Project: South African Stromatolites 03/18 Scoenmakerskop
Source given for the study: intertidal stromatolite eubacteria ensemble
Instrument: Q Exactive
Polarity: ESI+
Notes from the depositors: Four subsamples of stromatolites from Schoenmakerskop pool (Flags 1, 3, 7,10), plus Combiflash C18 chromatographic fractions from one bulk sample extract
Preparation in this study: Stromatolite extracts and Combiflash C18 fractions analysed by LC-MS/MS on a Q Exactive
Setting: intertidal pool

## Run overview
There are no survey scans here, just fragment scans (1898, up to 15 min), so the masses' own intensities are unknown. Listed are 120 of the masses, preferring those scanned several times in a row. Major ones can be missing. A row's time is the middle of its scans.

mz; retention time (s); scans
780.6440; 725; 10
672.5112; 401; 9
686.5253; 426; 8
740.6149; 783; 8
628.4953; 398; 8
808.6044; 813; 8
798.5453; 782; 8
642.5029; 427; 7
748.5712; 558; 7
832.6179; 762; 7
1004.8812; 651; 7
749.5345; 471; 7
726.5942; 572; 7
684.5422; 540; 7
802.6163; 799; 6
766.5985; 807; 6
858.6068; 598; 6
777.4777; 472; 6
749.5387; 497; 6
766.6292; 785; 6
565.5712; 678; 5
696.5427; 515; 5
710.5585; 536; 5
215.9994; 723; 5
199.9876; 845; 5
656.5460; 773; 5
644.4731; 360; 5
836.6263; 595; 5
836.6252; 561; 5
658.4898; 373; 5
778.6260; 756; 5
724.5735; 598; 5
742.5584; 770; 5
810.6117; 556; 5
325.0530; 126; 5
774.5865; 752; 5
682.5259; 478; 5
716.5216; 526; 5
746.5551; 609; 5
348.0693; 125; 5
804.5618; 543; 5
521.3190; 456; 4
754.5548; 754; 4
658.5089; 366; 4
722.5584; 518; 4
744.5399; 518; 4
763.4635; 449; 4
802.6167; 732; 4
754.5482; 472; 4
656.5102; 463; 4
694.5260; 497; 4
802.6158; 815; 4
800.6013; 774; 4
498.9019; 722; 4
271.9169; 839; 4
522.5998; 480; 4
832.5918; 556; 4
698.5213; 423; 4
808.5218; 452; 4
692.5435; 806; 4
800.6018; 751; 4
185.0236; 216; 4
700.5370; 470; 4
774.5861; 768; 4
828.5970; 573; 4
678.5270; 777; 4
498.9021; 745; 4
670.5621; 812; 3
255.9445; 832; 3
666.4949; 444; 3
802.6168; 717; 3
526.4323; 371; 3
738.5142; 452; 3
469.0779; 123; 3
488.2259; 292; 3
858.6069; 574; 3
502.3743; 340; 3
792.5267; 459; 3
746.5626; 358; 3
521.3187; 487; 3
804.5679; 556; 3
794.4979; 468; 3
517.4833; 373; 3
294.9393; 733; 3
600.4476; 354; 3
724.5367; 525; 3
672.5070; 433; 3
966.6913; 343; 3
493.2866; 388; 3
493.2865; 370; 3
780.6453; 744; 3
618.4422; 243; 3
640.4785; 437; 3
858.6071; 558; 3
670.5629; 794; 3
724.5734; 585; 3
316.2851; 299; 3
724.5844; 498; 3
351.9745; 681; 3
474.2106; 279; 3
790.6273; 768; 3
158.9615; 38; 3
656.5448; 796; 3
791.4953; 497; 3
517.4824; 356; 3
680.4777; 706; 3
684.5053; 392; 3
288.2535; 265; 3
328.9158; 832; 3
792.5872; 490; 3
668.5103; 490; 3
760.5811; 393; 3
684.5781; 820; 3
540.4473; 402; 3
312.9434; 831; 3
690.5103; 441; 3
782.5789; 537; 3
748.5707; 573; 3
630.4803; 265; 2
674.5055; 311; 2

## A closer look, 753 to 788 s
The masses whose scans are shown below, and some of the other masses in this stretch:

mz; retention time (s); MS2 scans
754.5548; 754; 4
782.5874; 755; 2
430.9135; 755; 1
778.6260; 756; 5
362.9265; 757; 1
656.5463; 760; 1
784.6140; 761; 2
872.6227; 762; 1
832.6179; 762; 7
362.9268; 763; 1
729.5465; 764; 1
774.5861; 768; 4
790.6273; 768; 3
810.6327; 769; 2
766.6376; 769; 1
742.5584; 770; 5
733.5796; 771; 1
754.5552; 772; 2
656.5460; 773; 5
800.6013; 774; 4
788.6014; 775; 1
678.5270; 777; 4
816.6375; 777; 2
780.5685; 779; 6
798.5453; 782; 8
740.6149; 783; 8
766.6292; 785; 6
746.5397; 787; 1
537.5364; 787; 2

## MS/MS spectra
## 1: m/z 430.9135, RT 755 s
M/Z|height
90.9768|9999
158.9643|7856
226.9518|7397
Reads as salt cluster ion.

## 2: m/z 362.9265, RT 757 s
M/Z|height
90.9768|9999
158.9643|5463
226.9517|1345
Reads as salt cluster ion.

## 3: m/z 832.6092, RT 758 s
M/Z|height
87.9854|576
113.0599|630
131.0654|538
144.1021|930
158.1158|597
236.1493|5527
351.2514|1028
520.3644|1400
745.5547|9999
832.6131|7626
Fragments are those of a DGTS or DGTA betaine lipid. Mass fits DGTS 42:10, C52H81NO7, as [M+H]+.
Fragment ions:
  113.0599 C6H9O2+
  144.1021 C7H14NO2+
  236.1493 C10H22NO5+
  520.3644 C30H50NO6+
  832.6131 precursor

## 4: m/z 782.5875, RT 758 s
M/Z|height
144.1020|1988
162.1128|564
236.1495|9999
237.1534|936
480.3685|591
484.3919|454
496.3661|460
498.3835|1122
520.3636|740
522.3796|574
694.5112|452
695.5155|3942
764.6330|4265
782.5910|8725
Small ions: 162.1128 C7H16NO3+, 144.1020 C7H14NO2+. No formula scored well. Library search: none.

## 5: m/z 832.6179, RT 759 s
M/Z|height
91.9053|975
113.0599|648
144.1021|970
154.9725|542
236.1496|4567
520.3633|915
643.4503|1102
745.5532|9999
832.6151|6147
Small ions: 144.1021 C7H14NO2+, 113.0599 C6H9O2+. No formula scored well. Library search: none.

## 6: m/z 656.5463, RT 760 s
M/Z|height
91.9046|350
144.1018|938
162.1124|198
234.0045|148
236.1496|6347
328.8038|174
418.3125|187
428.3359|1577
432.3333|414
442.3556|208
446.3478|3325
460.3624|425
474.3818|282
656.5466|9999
Fragments are those of a DGTS or DGTA betaine lipid. Mass fits DGTS 28:0, C38H73NO7, as [M+H]+.
Fragment ions:
  144.1018 C7H14NO2+
  236.1496 C10H22NO5+
  428.3359 C24H46NO5+
  432.3333 C23H46NO6+
  446.3478 C24H48NO6+
  460.3624 C25H50NO6+ loss of C13H24O
  656.5466 precursor

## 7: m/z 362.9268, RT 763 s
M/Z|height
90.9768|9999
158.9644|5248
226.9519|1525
Reads as salt cluster ion.

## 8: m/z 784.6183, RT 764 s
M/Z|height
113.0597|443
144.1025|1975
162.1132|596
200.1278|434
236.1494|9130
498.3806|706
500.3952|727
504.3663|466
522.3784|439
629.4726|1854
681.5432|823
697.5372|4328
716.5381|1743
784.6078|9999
Small ions: 162.1132 C7H16NO3+, 144.1025 C7H14NO2+. No formula scored well. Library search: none.

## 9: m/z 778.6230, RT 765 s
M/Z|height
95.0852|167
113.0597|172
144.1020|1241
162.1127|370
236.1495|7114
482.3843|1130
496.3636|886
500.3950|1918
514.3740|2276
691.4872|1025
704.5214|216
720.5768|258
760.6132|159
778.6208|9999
Small ions: 162.1127 C7H16NO3+, 144.1020 C7H14NO2+. No formula scored well. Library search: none.

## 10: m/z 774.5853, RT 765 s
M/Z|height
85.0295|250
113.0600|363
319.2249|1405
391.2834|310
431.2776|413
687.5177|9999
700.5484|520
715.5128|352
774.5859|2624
C46H80NO8+ fits the precursor's mass; [M+H]+ of C46H79NO8. Structure not assigned.
Fragment ions:
  687.5177 C42H71O7+ loss of C4H9NO
  774.5859 precursor

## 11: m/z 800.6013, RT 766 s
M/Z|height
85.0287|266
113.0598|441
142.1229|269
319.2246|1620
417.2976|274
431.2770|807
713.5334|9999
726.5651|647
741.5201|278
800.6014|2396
No formula scored well. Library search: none. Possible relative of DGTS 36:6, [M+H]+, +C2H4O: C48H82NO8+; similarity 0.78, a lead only.

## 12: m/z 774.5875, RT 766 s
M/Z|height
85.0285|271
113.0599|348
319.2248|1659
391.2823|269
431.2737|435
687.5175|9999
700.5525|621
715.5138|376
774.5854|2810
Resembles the [M+H]+ spectrum of DGTS 36:6 (m/z 756.5773); the precursor differs by +H2O. 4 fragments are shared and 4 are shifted. Ion formula C46H80NO8+. Suggests water added: a hydrated form, or a less dehydrated ion of the same compound. The formula is firmer than the structure.
Fragment ions:
  113.0599 C6H9O2+
  687.5175 C42H71O7+ loss of C4H9NO
  700.5525 C43H74NO6+ loss of C3H6O2
  715.5138 C43H71O8+ loss of C3H9N
  774.5854 precursor

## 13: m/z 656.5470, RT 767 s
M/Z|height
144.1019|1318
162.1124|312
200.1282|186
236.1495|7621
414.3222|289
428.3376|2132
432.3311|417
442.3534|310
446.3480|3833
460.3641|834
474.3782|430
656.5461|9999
DGTS or DGTA betaine lipid; DGTS 28:0; C38H73NO7; [M+H]+.
Fragment ions:
  144.1019 C7H14NO2+
  162.1124 C7H16NO3+
  236.1495 C10H22NO5+
  428.3376 C24H46NO5+
  432.3311 C23H46NO6+
  442.3534 C25H48NO5+
  446.3480 C24H48NO6+
  460.3641 C25H50NO6+ loss of C13H24O
  474.3782 C26H52NO6+ loss of C12H22O
  656.5461 precursor

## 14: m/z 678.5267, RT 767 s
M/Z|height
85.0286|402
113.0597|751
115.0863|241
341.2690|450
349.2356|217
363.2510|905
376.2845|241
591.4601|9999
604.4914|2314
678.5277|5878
Comes out with scan 13, and together they fit one molecule, C38H73NO7, as [M+H]+ there and [M+Na]+ here. That would make the ion C38H73NNaO7+.
Fragment ions:
  85.0286 C4H5O2+
  113.0597 C6H9O2+
  341.2690 C20H37O4+
  363.2510 C20H36NaO4+
  604.4914 C35H67NNaO5+ loss of C3H6O2
  678.5277 precursor

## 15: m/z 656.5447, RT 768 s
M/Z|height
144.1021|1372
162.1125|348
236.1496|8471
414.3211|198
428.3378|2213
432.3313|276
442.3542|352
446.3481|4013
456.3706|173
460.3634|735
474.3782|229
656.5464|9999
Fragments are those of a DGTS or DGTA betaine lipid. Mass fits DGTS 28:0, C38H73NO7, as [M+H]+.
Fragment ions:
  144.1021 C7H14NO2+
  162.1125 C7H16NO3+
  236.1496 C10H22NO5+
  428.3378 C24H46NO5+
  442.3542 C25H48NO5+
  446.3481 C24H48NO6+
  460.3634 C25H50NO6+ loss of C13H24O
  656.5464 precursor

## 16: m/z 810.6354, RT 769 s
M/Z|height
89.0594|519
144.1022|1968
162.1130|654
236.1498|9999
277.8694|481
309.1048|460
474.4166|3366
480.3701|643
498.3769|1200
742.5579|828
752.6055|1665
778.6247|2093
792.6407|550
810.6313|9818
Small ions: 162.1130 C7H16NO3+, 144.1022 C7H14NO2+, 89.0594 C4H9O2+. No formula scored well. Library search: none.

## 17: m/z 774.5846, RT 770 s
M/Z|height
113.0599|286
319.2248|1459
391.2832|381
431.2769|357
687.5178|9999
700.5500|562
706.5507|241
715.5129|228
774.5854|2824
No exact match. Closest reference: DGTS 36:6 ([M+H]+ 756.5773), shifted by +18.0106 (+H2O). 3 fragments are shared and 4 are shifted. Ion formula C46H80NO8+. The link is tentative.
Fragment ions:
  113.0599 C6H9O2+
  391.2832 C24H39O4+
  687.5178 C42H71O7+ loss of C4H9NO
  700.5500 C43H74NO6+ loss of C3H6O2
  715.5129 C43H71O8+ loss of C3H9N
  774.5854 precursor

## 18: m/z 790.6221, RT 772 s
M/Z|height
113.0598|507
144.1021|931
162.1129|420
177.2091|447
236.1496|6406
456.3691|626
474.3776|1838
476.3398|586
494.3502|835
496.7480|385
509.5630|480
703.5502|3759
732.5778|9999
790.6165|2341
Small ions: 144.1021 C7H14NO2+, 113.0598 C6H9O2+. No formula scored well. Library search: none.

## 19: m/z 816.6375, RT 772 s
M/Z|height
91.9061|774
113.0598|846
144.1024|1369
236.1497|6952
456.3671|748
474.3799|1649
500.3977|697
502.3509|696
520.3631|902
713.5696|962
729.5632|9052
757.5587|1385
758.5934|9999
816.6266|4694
Small ions: 144.1024 C7H14NO2+, 113.0598 C6H9O2+. No formula scored well. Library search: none.

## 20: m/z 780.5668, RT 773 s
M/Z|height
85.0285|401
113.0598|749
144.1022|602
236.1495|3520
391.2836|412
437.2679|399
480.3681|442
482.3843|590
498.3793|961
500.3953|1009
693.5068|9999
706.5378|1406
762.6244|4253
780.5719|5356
Small ions: 144.1022 C7H14NO2+, 113.0598 C6H9O2+. No formula scored well. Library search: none.

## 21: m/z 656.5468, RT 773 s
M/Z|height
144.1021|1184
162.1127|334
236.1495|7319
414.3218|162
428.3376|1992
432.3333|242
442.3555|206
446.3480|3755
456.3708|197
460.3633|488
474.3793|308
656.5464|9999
Lipid: DGTS 28:0 (C38H73NO7, [M+H]+).
Fragment ions:
  144.1021 C7H14NO2+
  162.1127 C7H16NO3+
  236.1495 C10H22NO5+
  428.3376 C24H46NO5+
  446.3480 C24H48NO6+
  460.3633 C25H50NO6+ loss of C13H24O
  474.3793 C26H52NO6+ loss of C12H22O
  656.5464 precursor

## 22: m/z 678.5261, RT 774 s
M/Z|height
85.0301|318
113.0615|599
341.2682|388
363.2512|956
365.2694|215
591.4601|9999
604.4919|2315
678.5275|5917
Appears at about the same time as scan 13, and the two masses fit one molecule, C38H73NO7, as [M+H]+ there and [M+Na]+ here. So this ion is probably C38H73NNaO7+.
Fragment ions:
  363.2512 C20H36NaO4+
  678.5275 precursor

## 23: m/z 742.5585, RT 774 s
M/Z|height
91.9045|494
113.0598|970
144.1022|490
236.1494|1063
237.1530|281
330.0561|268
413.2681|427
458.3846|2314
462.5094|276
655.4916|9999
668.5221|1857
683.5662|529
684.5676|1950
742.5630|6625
DGTS or DGTA betaine lipid; DGTS 35:6; C45H75NO7; [M+H]+.
Fragment ions:
  113.0598 C6H9O2+
  144.1022 C7H14NO2+
  236.1494 C10H22NO5+
  413.2681 C26H37O4+
  458.3846 C26H52NO5+
  655.4916 C41H67O6+ loss of C4H9NO
  684.5676 C44H76O5+•
  742.5630 precursor

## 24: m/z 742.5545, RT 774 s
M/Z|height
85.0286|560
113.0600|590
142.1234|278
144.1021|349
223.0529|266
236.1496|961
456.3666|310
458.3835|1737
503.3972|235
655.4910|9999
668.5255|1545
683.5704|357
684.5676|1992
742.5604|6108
Small ions: 113.0600 C6H9O2+, 85.0286 C4H5O2+. No formula scored well. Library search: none.

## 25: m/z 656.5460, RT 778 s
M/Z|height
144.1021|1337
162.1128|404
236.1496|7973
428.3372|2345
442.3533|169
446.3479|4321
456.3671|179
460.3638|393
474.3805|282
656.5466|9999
Lipid: DGTS 28:0 (C38H73NO7, [M+H]+). Sum composition; the individual chains are not resolved.
Fragment ions:
  144.1021 C7H14NO2+
  162.1128 C7H16NO3+
  236.1496 C10H22NO5+
  428.3372 C24H46NO5+
  446.3479 C24H48NO6+
  460.3638 C25H50NO6+ loss of C13H24O
  656.5466 precursor

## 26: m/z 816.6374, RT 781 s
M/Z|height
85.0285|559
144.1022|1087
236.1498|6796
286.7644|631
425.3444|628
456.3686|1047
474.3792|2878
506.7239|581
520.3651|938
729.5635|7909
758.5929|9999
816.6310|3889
Small ions: 144.1022 C7H14NO2+, 85.0285 C4H5O2+. No formula scored well. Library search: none.

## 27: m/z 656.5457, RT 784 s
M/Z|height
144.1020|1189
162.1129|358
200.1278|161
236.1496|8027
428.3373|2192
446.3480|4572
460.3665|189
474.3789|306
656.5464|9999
Fragments are those of a DGTS or DGTA betaine lipid. Mass fits DGTS 28:0, C38H73NO7, as [M+H]+.
Fragment ions:
  144.1020 C7H14NO2+
  162.1129 C7H16NO3+
  236.1496 C10H22NO5+
  428.3373 C24H46NO5+
  446.3480 C24H48NO6+
  656.5464 precursor

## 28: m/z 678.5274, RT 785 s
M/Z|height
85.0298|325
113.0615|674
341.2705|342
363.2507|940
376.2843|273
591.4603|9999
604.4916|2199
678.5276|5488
This mass peaks at the same time as that of scan 13, and the two masses fit one molecule, C38H73NO7, as [M+H]+ there and [M+Na]+ here. The ion is then C38H73NNaO7+.
Fragment ions:
  363.2507 C20H36NaO4+
  604.4916 C35H67NNaO5+ loss of C3H6O2
  678.5276 precursor

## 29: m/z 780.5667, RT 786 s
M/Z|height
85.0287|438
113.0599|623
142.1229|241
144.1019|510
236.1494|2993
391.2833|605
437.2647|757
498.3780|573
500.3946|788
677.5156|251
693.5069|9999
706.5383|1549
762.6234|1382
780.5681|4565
Small ions: 144.1019 C7H14NO2+, 113.0599 C6H9O2+. No formula scored well. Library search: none.

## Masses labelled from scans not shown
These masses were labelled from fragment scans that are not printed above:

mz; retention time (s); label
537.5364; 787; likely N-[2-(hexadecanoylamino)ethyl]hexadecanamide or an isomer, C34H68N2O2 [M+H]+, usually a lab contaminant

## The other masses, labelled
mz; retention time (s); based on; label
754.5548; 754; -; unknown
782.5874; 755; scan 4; unknown
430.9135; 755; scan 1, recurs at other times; probably a salt cluster ion (perhaps background, or a peak's tail)
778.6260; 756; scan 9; unknown
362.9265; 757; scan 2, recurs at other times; probably a salt cluster ion (perhaps background, or a peak's tail)
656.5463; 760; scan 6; DGTS 28:0, C38H73NO7 [M+H]+
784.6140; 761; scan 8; unknown
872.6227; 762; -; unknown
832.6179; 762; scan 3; DGTS 42:10, C52H81NO7 [M+H]+
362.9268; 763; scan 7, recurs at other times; probably a salt cluster ion (perhaps background, or a peak's tail)
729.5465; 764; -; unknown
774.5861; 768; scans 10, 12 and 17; probably C46H79NO8 [M+H]+
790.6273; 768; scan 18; unknown
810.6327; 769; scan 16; unknown
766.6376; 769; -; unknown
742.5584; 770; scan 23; DGTS 35:6, C45H75NO7 [M+H]+
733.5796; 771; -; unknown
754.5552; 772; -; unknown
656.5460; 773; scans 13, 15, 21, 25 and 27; DGTS 28:0, C38H73NO7 [M+H]+
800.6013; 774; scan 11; unknown
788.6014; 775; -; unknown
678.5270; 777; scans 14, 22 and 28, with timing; probably [M+Na]+ of the molecule that gives 656.5460 (DGTS 28:0)
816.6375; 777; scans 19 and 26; unknown
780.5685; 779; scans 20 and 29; unknown
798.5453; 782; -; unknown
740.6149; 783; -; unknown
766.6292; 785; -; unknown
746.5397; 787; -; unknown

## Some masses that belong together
- At 773 s, 2 masses probably come from one molecule, DGTS 28:0 (C38H73NO7): 656.5460 [M+H]+ and 678.5270 [M+Na]+.